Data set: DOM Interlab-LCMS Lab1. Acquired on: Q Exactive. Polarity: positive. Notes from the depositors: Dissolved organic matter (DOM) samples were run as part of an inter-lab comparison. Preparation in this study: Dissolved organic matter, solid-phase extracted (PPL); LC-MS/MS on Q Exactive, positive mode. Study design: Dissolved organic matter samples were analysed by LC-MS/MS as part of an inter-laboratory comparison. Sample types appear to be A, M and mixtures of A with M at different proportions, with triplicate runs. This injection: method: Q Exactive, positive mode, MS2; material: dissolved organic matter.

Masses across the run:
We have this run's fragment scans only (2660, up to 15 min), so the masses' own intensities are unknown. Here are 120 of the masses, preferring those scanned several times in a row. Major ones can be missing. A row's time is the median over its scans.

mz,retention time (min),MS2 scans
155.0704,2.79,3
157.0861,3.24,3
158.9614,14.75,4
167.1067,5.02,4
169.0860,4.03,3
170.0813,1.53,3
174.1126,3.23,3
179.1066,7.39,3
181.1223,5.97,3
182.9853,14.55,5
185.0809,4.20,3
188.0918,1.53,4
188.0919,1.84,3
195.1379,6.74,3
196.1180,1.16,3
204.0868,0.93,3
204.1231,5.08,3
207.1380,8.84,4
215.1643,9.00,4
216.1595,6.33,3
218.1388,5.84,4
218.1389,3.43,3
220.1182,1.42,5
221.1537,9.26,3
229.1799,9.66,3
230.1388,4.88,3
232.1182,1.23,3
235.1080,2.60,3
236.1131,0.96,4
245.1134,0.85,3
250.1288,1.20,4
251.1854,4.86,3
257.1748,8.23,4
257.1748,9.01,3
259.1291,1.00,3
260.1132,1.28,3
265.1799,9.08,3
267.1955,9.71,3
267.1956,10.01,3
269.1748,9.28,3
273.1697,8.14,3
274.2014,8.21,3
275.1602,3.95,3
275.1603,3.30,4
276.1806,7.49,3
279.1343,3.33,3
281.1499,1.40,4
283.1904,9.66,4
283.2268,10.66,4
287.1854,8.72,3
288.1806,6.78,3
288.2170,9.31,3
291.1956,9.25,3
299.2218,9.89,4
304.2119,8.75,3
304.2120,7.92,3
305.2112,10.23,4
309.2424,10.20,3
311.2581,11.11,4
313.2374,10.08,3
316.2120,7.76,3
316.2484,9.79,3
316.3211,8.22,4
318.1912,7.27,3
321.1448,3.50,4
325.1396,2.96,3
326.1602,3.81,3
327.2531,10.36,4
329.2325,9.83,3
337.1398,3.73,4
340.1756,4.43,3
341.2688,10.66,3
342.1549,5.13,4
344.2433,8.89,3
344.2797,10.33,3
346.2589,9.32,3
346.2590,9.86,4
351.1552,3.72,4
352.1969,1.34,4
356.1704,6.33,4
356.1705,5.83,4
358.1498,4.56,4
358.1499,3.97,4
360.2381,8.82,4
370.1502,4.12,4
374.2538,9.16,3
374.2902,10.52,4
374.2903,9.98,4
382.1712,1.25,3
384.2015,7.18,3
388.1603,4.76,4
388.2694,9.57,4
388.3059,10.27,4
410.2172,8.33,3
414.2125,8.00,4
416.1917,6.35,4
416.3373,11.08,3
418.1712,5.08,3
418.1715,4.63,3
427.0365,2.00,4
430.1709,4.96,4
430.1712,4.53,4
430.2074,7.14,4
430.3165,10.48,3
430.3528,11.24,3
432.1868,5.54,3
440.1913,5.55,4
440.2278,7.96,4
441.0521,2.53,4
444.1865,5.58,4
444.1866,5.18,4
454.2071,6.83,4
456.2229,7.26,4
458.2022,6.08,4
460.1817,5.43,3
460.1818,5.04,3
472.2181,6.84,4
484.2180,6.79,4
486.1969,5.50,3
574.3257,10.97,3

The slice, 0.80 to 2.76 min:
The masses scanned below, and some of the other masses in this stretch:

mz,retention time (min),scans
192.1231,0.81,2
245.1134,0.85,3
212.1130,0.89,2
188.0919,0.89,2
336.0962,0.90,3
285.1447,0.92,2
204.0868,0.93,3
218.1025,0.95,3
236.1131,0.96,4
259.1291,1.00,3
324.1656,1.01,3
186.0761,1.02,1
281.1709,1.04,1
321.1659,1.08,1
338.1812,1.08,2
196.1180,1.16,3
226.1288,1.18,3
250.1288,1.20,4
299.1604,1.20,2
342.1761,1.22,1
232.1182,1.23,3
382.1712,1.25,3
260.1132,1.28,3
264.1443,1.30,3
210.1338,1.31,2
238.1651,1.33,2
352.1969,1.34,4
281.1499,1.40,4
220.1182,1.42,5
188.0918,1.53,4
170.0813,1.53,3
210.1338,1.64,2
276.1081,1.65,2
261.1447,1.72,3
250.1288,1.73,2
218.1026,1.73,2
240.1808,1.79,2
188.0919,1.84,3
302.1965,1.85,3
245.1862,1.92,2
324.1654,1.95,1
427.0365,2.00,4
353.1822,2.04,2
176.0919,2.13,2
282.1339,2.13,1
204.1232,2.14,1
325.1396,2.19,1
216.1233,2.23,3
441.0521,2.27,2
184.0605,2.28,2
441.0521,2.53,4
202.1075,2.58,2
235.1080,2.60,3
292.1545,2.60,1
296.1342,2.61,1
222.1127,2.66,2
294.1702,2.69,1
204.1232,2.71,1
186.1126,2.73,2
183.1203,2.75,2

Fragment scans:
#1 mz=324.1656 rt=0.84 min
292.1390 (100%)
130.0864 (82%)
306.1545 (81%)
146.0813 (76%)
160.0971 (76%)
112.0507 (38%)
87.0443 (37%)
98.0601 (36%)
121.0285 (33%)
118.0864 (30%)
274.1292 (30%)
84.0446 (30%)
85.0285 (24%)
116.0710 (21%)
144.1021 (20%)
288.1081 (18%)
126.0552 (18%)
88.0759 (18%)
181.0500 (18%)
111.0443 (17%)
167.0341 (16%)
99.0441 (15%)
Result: The ion is C13H26NO8+. Class: Organooxygen compounds.
Peak assignments:
- m/z 84.0446 C4H6NO+
- m/z 85.0285 C4H5O2+
- m/z 87.0443 C4H7O2+
- m/z 88.0759 C4H10NO+
- m/z 98.0601 C5H8NO+
- m/z 99.0441 C5H7O2+
- m/z 111.0443 C6H7O2+
- m/z 116.0710 C5H10NO2+
- m/z 118.0864 C5H12NO2+
- m/z 121.0285 C7H5O2+
- m/z 126.0552 C6H8NO2+
- m/z 130.0864 C6H12NO2+
- m/z 144.1021 C7H14NO2+
- m/z 146.0813 C6H12NO3+
- m/z 160.0971 C7H14NO3+
- m/z 167.0341 C8H7O4+
- m/z 274.1292 C12H20NO6+
- m/z 292.1390 C12H22NO7+
- m/z 306.1545 C13H24NO7+

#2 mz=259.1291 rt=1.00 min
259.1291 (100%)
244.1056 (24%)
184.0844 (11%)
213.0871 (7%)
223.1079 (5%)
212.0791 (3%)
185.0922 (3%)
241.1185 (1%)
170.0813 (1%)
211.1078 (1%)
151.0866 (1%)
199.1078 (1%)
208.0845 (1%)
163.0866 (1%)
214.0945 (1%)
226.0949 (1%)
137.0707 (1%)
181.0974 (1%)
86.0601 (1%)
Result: Likely formula C11H18N2O5 ([M+H]+, ion C11H19N2O5+).
Peak assignments:
- m/z 151.0866 C8H11N2O+
- m/z 163.0866 C9H11N2O+
- m/z 170.0813 C8H12NO3+
- m/z 184.0844 C8H12N2O3+•
- m/z 185.0922 C8H13N2O3+
- m/z 199.1078 C9H15N2O3+
- m/z 211.1078 C10H15N2O3+
- m/z 212.0791 C9H12N2O4+•
- m/z 213.0871 C9H13N2O4+
- m/z 223.1079 C11H15N2O3+
- m/z 241.1185 C11H17N2O4+
- m/z 244.1056 C10H16N2O5+•
- m/z 259.1291 precursor
Ranked candidates for C11H18N2O5 [M+H]+:
- aplysiapalythine C, CN=C1CC(O)(CO)CC(NCC(=O)O)=C1OC, p=0.29
- COC1=C(NC=C(O)CO)CC(O)(CO)CC1=N (in silico), p=0.06
- other, p=0.65

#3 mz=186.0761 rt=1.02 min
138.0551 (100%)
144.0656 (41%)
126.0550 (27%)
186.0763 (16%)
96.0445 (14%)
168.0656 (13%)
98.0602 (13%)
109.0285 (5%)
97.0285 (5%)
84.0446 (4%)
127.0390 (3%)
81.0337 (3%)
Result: The ion is C8H12NO4+. Class: Organooxygen compounds. Possibly formed in the source.
Peak assignments:
- m/z 84.0446 C4H6NO+
- m/z 96.0445 C5H6NO+
- m/z 97.0285 C5H5O2+
- m/z 98.0602 C5H8NO+
- m/z 109.0285 C6H5O2+
- m/z 126.0550 C6H8NO2+
- m/z 138.0551 C7H8NO2+
- m/z 144.0656 C6H10NO3+
- m/z 168.0656 C8H10NO3+
- m/z 186.0763 precursor

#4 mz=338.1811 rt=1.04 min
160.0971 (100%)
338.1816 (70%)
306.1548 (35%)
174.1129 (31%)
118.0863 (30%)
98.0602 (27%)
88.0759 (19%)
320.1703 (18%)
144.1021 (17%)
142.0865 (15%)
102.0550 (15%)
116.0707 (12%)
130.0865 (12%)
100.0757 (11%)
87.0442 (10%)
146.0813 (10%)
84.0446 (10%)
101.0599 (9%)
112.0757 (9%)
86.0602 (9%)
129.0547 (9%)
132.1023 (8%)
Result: The ion is C14H28NO8+.
Peak assignments:
- m/z 84.0446 C4H6NO+
- m/z 86.0602 C4H8NO+
- m/z 87.0442 C4H7O2+
- m/z 88.0759 C4H10NO+
- m/z 98.0602 C5H8NO+
- m/z 100.0757 C5H10NO+
- m/z 101.0599 C5H9O2+
- m/z 102.0550 C4H8NO2+
- m/z 112.0757 C6H10NO+
- m/z 116.0707 C5H10NO2+
- m/z 118.0863 C5H12NO2+
- m/z 129.0547 C6H9O3+
- m/z 130.0865 C6H12NO2+
- m/z 132.1023 C6H14NO2+
- m/z 142.0865 C7H12NO2+
- m/z 144.1021 C7H14NO2+
- m/z 146.0813 C6H12NO3+
- m/z 160.0971 C7H14NO3+
- m/z 174.1129 C8H16NO3+
- m/z 306.1548 C13H24NO7+
- m/z 320.1703 C14H26NO7+
- m/z 338.1816 precursor

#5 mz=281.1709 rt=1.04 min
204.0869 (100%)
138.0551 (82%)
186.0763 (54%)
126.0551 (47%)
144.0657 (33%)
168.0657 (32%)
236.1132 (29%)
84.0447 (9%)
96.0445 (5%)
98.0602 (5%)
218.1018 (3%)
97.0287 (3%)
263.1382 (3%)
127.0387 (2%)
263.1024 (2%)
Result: Likely formula C11H21NO6 ([M+NH4]+, ion C11H25N2O6+). Class: Organooxygen compounds.
Peak assignments:
- m/z 84.0447 C4H6NO+
- m/z 96.0445 C5H6NO+
- m/z 98.0602 C5H8NO+
- m/z 126.0551 C6H8NO2+
- m/z 138.0551 C7H8NO2+
- m/z 144.0657 C6H10NO3+
- m/z 168.0657 C8H10NO3+
- m/z 186.0763 C8H12NO4+
- m/z 204.0869 C8H14NO5+
- m/z 236.1132 C9H18NO6+
Ranked candidates for C11H21NO6 [M+NH4]+:
- CC(=O)NC1C(OC(C)C)OC(CO)C(O)C1O, p=0.41
- CCCOC1OC(CO)C(O)C(O)C1NC(C)=O, p=0.26
- other, p=0.33

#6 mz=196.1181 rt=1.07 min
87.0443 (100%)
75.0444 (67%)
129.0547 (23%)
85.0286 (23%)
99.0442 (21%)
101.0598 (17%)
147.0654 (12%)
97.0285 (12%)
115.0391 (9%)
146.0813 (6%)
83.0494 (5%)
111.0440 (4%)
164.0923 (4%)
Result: The ion is C7H18NO5+. Class: Organooxygen compounds.
Peak assignments:
- m/z 75.0444 C3H7O2+
- m/z 83.0494 C5H7O+
- m/z 85.0286 C4H5O2+
- m/z 87.0443 C4H7O2+
- m/z 97.0285 C5H5O2+
- m/z 99.0442 C5H7O2+
- m/z 101.0598 C5H9O2+
- m/z 111.0440 C6H7O2+
- m/z 115.0391 C5H7O3+
- m/z 129.0547 C6H9O3+
- m/z 147.0654 C6H11O4+

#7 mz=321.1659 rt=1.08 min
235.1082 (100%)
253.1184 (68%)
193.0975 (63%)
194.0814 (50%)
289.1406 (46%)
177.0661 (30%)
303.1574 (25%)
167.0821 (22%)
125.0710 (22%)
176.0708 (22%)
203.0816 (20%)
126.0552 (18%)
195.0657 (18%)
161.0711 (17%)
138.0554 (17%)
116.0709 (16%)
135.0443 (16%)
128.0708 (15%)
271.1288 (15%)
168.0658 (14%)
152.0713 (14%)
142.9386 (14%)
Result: Likely formula C13H24N2O7 ([M+H]+, ion C13H25N2O7+).
Peak assignments:
- m/z 116.0709 C5H10NO2+
- m/z 125.0710 C6H9N2O+
- m/z 126.0552 C6H8NO2+
- m/z 128.0708 C6H10NO2+
- m/z 135.0443 C8H7O2+
- m/z 138.0554 C7H8NO2+
- m/z 152.0713 C8H10NO2+
- m/z 161.0711 C9H9N2O+
- m/z 167.0821 C8H11N2O2+
- m/z 168.0658 C8H10NO3+
- m/z 176.0708 C10H10NO2+
- m/z 193.0975 C10H13N2O2+
- m/z 194.0814 C10H12NO3+
- m/z 195.0657 C10H11O4+
- m/z 203.0816 C11H11N2O2+
- m/z 235.1082 C12H15N2O3+
- m/z 253.1184 C12H17N2O4+
- m/z 271.1288 C12H19N2O5+
- m/z 289.1406 C12H21N2O6+

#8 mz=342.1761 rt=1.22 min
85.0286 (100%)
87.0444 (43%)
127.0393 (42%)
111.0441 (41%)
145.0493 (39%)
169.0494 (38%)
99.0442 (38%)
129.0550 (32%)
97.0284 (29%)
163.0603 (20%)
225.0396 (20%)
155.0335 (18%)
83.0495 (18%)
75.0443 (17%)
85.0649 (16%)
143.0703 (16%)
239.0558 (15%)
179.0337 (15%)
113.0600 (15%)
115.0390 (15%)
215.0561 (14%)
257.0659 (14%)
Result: Likely formula C13H24O9 ([M+NH4]+, ion C13H28NO9+). Class: Organooxygen compounds.
Peak assignments:
- m/z 75.0443 C3H7O2+
- m/z 83.0495 C5H7O+
- m/z 85.0286 C4H5O2+
- m/z 85.0649 C5H9O+
- m/z 87.0444 C4H7O2+
- m/z 97.0284 C5H5O2+
- m/z 99.0442 C5H7O2+
- m/z 111.0441 C6H7O2+
- m/z 113.0600 C6H9O2+
- m/z 115.0390 C5H7O3+
- m/z 127.0393 C6H7O3+
- m/z 129.0550 C6H9O3+
- m/z 143.0703 C7H11O3+
- m/z 145.0493 C6H9O4+
- m/z 155.0335 C7H7O4+
- m/z 163.0603 C6H11O5+
- m/z 169.0494 C8H9O4+
- m/z 179.0337 C9H7O4+

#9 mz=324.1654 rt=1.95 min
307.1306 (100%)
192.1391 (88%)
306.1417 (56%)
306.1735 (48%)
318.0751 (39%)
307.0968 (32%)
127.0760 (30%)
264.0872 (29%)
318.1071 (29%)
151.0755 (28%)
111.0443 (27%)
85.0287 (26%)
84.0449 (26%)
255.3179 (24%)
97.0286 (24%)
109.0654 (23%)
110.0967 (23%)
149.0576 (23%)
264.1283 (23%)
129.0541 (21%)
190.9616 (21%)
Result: By mass alone: 111.0443 C6H7O2+, 110.0967 C7H12N+, 109.0654 C7H9O+, 97.0286 C5H5O2+, 85.0287 C4H5O2+, 84.0449 C4H6NO+.

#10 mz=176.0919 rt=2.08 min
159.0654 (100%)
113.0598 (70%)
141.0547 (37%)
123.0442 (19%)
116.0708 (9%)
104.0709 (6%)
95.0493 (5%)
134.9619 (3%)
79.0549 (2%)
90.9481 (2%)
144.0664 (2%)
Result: Likely formula C7H10O4 ([M+NH4]+, ion C7H14NO4+).
Peak assignments:
- m/z 95.0493 C6H7O+
- m/z 113.0598 C6H9O2+
- m/z 123.0442 C7H7O2+
- m/z 141.0547 C7H9O3+
- m/z 159.0654 C7H11O4+

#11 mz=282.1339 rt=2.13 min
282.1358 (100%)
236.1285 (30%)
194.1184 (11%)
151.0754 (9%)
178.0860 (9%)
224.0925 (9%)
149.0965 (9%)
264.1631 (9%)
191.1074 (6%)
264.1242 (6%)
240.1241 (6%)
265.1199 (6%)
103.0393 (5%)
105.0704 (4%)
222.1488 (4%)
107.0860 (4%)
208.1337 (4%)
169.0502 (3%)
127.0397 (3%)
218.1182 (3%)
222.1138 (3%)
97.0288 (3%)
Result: Likely formula C14H19NO5 ([M+H]+, ion C14H20NO5+).
Peak assignments:
- m/z 97.0288 C5H5O2+
- m/z 103.0393 C4H7O3+
- m/z 105.0704 C8H9+
- m/z 107.0860 C8H11+
- m/z 127.0397 C6H7O3+
- m/z 149.0965 C10H13O+
- m/z 151.0754 C9H11O2+
- m/z 169.0502 C8H9O4+
- m/z 178.0860 C10H12NO2+
- m/z 191.1074 C12H15O2+
- m/z 194.1184 C11H16NO2+
- m/z 208.1337 C12H18NO2+
- m/z 218.1182 C13H16NO2+
- m/z 224.0925 C11H14NO4+
- m/z 236.1285 C13H18NO3+
- m/z 240.1241 C12H18NO4+
- m/z 264.1242 C14H18NO4+
- m/z 282.1358 precursor

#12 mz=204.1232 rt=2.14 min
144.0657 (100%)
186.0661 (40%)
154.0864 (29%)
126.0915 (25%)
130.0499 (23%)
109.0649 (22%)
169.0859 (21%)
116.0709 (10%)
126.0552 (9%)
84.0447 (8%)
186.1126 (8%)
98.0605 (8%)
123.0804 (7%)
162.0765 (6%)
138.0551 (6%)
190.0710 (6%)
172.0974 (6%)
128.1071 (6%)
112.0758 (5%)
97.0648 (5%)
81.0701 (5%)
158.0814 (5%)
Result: The ion is C9H18NO4+.
Peak assignments:
- m/z 81.0701 C6H9+
- m/z 84.0447 C4H6NO+
- m/z 97.0648 C6H9O+
- m/z 98.0605 C5H8NO+
- m/z 109.0649 C7H9O+
- m/z 112.0758 C6H10NO+
- m/z 116.0709 C5H10NO2+
- m/z 123.0804 C8H11O+
- m/z 126.0552 C6H8NO2+
- m/z 126.0915 C7H12NO+
- m/z 128.1071 C7H14NO+
- m/z 130.0499 C5H8NO3+
- m/z 138.0551 C7H8NO2+
- m/z 144.0657 C6H10NO3+
- m/z 154.0864 C8H12NO2+
- m/z 158.0814 C7H12NO3+
- m/z 162.0765 C6H12NO4+
- m/z 169.0859 C9H13O3+
- m/z 172.0974 C8H14NO3+
- m/z 186.1126 C9H16NO3+

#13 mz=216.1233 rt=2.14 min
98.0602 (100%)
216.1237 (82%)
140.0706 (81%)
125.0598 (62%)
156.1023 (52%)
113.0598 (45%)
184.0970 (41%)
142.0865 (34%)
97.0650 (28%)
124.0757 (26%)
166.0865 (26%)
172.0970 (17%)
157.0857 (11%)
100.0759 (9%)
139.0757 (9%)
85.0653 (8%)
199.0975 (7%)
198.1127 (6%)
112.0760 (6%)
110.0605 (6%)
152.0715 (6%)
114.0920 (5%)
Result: The ion is C10H18NO4+.
Peak assignments:
- m/z 85.0653 C5H9O+
- m/z 97.0650 C6H9O+
- m/z 98.0602 C5H8NO+
- m/z 100.0759 C5H10NO+
- m/z 110.0605 C6H8NO+
- m/z 112.0760 C6H10NO+
- m/z 113.0598 C6H9O2+
- m/z 114.0920 C6H12NO+
- m/z 124.0757 C7H10NO+
- m/z 125.0598 C7H9O2+
- m/z 139.0757 C8H11O2+
- m/z 140.0706 C7H10NO2+
- m/z 142.0865 C7H12NO2+
- m/z 152.0715 C8H10NO2+
- m/z 156.1023 C8H14NO2+
- m/z 157.0857 C8H13O3+
- m/z 166.0865 C9H12NO2+
- m/z 172.0970 C8H14NO3+
- m/z 184.0970 C9H14NO3+
- m/z 198.1127 C10H16NO3+
- m/z 199.0975 C10H15O4+
- m/z 216.1237 precursor

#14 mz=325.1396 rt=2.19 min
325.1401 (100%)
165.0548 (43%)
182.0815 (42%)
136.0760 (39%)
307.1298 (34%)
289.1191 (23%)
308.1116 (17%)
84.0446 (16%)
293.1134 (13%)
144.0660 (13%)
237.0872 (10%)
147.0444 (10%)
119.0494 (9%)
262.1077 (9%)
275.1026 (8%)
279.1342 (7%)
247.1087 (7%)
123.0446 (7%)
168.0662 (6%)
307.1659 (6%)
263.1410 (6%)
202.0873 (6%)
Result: Likely formula C15H20N2O6 ([M+H]+, ion C15H21N2O6+). Class: Carboxylic acids and derivatives.
Peak assignments:
- m/z 84.0446 C4H6NO+
- m/z 119.0494 C8H7O+
- m/z 123.0446 C7H7O2+
- m/z 136.0760 C8H10NO+
- m/z 144.0660 C6H10NO3+
- m/z 147.0444 C9H7O2+
- m/z 165.0548 C9H9O3+
- m/z 168.0662 C8H10NO3+
- m/z 182.0815 C9H12NO3+
- m/z 202.0873 C12H12NO2+
- m/z 237.0872 C11H13N2O4+
- m/z 247.1087 C13H15N2O3+
- m/z 262.1077 C14H16NO4+
- m/z 275.1026 C14H15N2O4+
- m/z 279.1342 C14H19N2O4+
- m/z 289.1191 C15H17N2O4+
- m/z 293.1134 C14H17N2O5+
- m/z 307.1298 C15H19N2O5+
- m/z 325.1401 precursor

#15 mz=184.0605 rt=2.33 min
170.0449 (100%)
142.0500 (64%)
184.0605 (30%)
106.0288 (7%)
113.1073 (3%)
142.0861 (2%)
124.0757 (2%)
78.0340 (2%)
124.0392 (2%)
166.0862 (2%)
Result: Likely formula C8H9NO4 ([M+H]+, ion C8H10NO4+). Class: Pyridines and derivatives.
Peak assignments:
- m/z 106.0288 C6H4NO+
- m/z 142.0500 C6H8NO3+
- m/z 170.0449 C7H8NO4+
- m/z 184.0605 precursor
Ranked candidates for C8H9NO4 [M+H]+:
- methyl 5-(dihydroxymethyl)pyridine-2-carboxylate, COC(=O)c1ccc(C(O)O)cn1, p=0.16
- other, p=0.84

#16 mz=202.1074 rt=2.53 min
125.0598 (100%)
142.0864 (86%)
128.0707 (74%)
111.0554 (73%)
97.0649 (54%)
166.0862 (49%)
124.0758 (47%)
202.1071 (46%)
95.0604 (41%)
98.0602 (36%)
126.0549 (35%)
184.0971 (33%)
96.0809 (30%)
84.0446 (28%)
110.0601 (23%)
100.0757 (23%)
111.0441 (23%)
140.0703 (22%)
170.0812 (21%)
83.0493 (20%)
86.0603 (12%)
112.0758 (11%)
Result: The ion is C9H16NO4+.
Peak assignments:
- m/z 83.0493 C5H7O+
- m/z 84.0446 C4H6NO+
- m/z 86.0603 C4H8NO+
- m/z 96.0809 C6H10N+
- m/z 97.0649 C6H9O+
- m/z 98.0602 C5H8NO+
- m/z 100.0757 C5H10NO+
- m/z 110.0601 C6H8NO+
- m/z 111.0441 C6H7O2+
- m/z 112.0758 C6H10NO+
- m/z 124.0758 C7H10NO+
- m/z 125.0598 C7H9O2+
- m/z 126.0549 C6H8NO2+
- m/z 128.0707 C6H10NO2+
- m/z 140.0703 C7H10NO2+
- m/z 142.0864 C7H12NO2+
- m/z 166.0862 C9H12NO2+
- m/z 170.0812 C8H12NO3+
- m/z 184.0971 C9H14NO3+
- m/z 202.1071 precursor

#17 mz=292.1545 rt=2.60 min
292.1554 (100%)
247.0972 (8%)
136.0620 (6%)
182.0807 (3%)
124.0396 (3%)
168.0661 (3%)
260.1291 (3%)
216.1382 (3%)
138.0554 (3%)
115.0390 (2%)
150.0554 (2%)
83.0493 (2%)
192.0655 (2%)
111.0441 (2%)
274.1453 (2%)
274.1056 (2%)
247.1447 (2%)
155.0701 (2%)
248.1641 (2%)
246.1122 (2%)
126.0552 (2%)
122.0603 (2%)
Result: The ion is C16H22NO4+.
Peak assignments:
- m/z 83.0493 C5H7O+
- m/z 111.0441 C6H7O2+
- m/z 115.0390 C5H7O3+
- m/z 122.0603 C7H8NO+
- m/z 124.0396 C6H6NO2+
- m/z 126.0552 C6H8NO2+
- m/z 138.0554 C7H8NO2+
- m/z 150.0554 C8H8NO2+
- m/z 155.0701 C8H11O3+
- m/z 168.0661 C8H10NO3+
- m/z 182.0807 C9H12NO3+
- m/z 192.0655 C10H10NO3+
- m/z 216.1382 C14H18NO+
- m/z 246.1122 C14H16NO3+
- m/z 247.0972 C14H15O4+
- m/z 248.1641 C15H22NO2+
- m/z 260.1291 C15H18NO3+
- m/z 292.1554 precursor

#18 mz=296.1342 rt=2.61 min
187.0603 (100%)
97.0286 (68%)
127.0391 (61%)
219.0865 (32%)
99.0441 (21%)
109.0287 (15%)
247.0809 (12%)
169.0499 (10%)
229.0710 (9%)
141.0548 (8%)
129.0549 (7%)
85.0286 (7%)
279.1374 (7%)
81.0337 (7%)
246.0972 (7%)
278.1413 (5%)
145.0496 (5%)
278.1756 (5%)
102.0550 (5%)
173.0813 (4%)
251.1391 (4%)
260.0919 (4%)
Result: Likely formula C11H18O8 ([M+NH4]+, ion C11H22NO8+).
Peak assignments:
- m/z 81.0337 C5H5O+
- m/z 85.0286 C4H5O2+
- m/z 97.0286 C5H5O2+
- m/z 99.0441 C5H7O2+
- m/z 109.0287 C6H5O2+
- m/z 127.0391 C6H7O3+
- m/z 129.0549 C6H9O3+
- m/z 141.0548 C7H9O3+
- m/z 145.0496 C6H9O4+
- m/z 169.0499 C8H9O4+
- m/z 173.0813 C8H13O4+
- m/z 187.0603 C8H11O5+
- m/z 219.0865 C9H15O6+
- m/z 229.0710 C10H13O6+
- m/z 246.0972 C10H16NO6+
- m/z 247.0809 C10H15O7+

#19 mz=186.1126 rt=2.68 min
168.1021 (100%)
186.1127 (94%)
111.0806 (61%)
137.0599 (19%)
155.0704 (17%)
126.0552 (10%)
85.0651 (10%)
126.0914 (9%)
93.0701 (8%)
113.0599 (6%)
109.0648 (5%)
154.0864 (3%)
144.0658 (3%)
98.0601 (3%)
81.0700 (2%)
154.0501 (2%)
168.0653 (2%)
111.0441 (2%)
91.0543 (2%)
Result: The ion is C9H16NO3+.
Peak assignments:
- m/z 85.0651 C5H9O+
- m/z 93.0701 C7H9+
- m/z 109.0648 C7H9O+
- m/z 111.0806 C7H11O+
- m/z 113.0599 C6H9O2+
- m/z 126.0552 C6H8NO2+
- m/z 126.0914 C7H12NO+
- m/z 137.0599 C8H9O2+
- m/z 155.0704 C8H11O3+
- m/z 168.1021 C9H14NO2+
- m/z 186.1127 precursor

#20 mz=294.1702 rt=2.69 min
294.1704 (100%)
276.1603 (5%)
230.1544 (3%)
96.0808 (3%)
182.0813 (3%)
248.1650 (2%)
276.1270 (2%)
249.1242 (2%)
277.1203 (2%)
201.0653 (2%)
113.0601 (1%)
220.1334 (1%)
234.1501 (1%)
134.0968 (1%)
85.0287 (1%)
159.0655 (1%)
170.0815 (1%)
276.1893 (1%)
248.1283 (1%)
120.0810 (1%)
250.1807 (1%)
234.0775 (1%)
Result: The ion is C16H24NO4+.
Peak assignments:
- m/z 85.0287 C4H5O2+
- m/z 96.0808 C6H10N+
- m/z 113.0601 C6H9O2+
- m/z 120.0810 C8H10N+
- m/z 134.0968 C9H12N+
- m/z 159.0655 C7H11O4+
- m/z 170.0815 C8H12NO3+
- m/z 182.0813 C9H12NO3+
- m/z 220.1334 C13H18NO2+
- m/z 230.1544 C15H20NO+
- m/z 234.1501 C14H20NO2+
- m/z 248.1283 C14H18NO3+
- m/z 248.1650 C15H22NO2+
- m/z 250.1807 C15H24NO2+
- m/z 276.1603 C16H22NO3+
- m/z 294.1704 precursor

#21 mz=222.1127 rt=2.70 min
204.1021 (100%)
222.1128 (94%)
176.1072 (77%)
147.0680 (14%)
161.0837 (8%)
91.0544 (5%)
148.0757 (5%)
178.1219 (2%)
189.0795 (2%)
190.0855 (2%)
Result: Likely formula C12H15NO3 ([M+H]+, ion C12H16NO3+).
Peak assignments:
- m/z 91.0544 C7H7+
- m/z 147.0680 C9H9NO+•
- m/z 148.0757 C9H10NO+
- m/z 176.1072 C11H14NO+
- m/z 204.1021 C12H14NO2+
- m/z 222.1128 precursor

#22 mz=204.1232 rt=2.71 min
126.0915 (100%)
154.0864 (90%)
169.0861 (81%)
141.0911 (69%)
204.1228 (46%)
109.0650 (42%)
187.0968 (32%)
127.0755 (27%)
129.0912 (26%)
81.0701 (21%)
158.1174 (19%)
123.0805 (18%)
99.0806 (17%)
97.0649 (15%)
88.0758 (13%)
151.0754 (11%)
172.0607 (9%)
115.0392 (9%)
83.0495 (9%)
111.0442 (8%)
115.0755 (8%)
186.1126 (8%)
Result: The ion is C9H18NO4+.
Peak assignments:
- m/z 81.0701 C6H9+
- m/z 83.0495 C5H7O+
- m/z 97.0649 C6H9O+
- m/z 99.0806 C6H11O+
- m/z 109.0650 C7H9O+
- m/z 111.0442 C6H7O2+
- m/z 115.0392 C5H7O3+
- m/z 115.0755 C6H11O2+
- m/z 123.0805 C8H11O+
- m/z 127.0755 C7H11O2+
- m/z 129.0912 C7H13O2+
- m/z 141.0911 C8H13O2+
- m/z 151.0754 C9H11O2+
- m/z 154.0864 C8H12NO2+
- m/z 158.1174 C8H16NO2+
- m/z 169.0861 C9H13O3+
- m/z 186.1126 C9H16NO3+
- m/z 187.0968 C9H15O4+
- m/z 204.1228 precursor

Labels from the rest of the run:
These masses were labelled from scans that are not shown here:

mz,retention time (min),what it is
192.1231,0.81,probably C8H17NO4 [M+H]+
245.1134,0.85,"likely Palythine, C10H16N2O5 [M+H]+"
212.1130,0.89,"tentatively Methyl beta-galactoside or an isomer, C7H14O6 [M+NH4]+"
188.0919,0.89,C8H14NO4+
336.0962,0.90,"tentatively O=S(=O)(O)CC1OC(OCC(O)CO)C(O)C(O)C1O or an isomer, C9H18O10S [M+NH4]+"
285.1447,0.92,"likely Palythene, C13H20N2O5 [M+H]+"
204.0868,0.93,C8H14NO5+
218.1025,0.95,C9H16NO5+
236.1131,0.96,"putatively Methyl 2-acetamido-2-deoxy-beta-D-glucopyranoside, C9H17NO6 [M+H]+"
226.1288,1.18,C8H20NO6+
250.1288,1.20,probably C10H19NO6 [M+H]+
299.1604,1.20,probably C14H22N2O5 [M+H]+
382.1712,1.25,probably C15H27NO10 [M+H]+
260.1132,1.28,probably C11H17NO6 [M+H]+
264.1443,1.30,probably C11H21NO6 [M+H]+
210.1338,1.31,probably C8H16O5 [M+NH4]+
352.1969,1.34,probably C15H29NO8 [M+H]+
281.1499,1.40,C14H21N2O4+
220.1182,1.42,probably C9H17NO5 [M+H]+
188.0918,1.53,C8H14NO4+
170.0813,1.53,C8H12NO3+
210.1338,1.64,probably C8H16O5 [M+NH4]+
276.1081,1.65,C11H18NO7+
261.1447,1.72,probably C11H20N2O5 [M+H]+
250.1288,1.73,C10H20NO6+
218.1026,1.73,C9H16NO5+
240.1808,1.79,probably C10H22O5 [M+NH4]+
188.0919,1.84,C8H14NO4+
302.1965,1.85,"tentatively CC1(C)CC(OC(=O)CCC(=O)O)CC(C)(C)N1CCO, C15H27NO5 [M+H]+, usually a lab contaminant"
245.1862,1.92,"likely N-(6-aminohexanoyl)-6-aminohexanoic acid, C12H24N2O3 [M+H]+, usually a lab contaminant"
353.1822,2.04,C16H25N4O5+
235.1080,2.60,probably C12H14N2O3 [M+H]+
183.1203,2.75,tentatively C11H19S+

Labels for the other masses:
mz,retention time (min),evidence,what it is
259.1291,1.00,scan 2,probably C11H18N2O5 [M+H]+
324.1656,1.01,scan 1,C13H26NO8+
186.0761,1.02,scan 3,C8H12NO4+
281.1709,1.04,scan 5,probably C11H21NO6 [M+NH4]+
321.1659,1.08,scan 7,probably C13H24N2O7 [M+H]+
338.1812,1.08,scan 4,C14H28NO8+
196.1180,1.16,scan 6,C7H18NO5+
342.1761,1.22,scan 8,probably C13H24O9 [M+NH4]+
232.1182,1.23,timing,probably [M+H-H2O]+ of the molecule that gives 250.1288 (C10H19NO6)
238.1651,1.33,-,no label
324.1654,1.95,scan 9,no label
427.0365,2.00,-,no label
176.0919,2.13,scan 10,probably C7H10O4 [M+NH4]+
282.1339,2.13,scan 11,probably C14H19NO5 [M+H]+
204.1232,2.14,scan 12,C9H18NO4+
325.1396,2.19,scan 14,probably C15H20N2O6 [M+H]+
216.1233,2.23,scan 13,C10H18NO4+
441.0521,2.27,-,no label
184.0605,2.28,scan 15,probably C8H9NO4 [M+H]+
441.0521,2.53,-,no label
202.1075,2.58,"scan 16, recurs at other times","C9H16NO4+ (perhaps background, or a peak's tail)"
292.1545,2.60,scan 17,C16H22NO4+
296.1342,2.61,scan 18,probably C11H18O8 [M+NH4]+
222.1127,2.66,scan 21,probably C12H15NO3 [M+H]+
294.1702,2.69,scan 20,C16H24NO4+
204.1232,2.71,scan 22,C9H18NO4+
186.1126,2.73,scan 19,C9H16NO3+

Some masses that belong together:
- At 1.20 min, 2 masses probably come from one molecule, C10H19NO6: 250.1288 [M+H]+ and 232.1182 [M+H-H2O]+.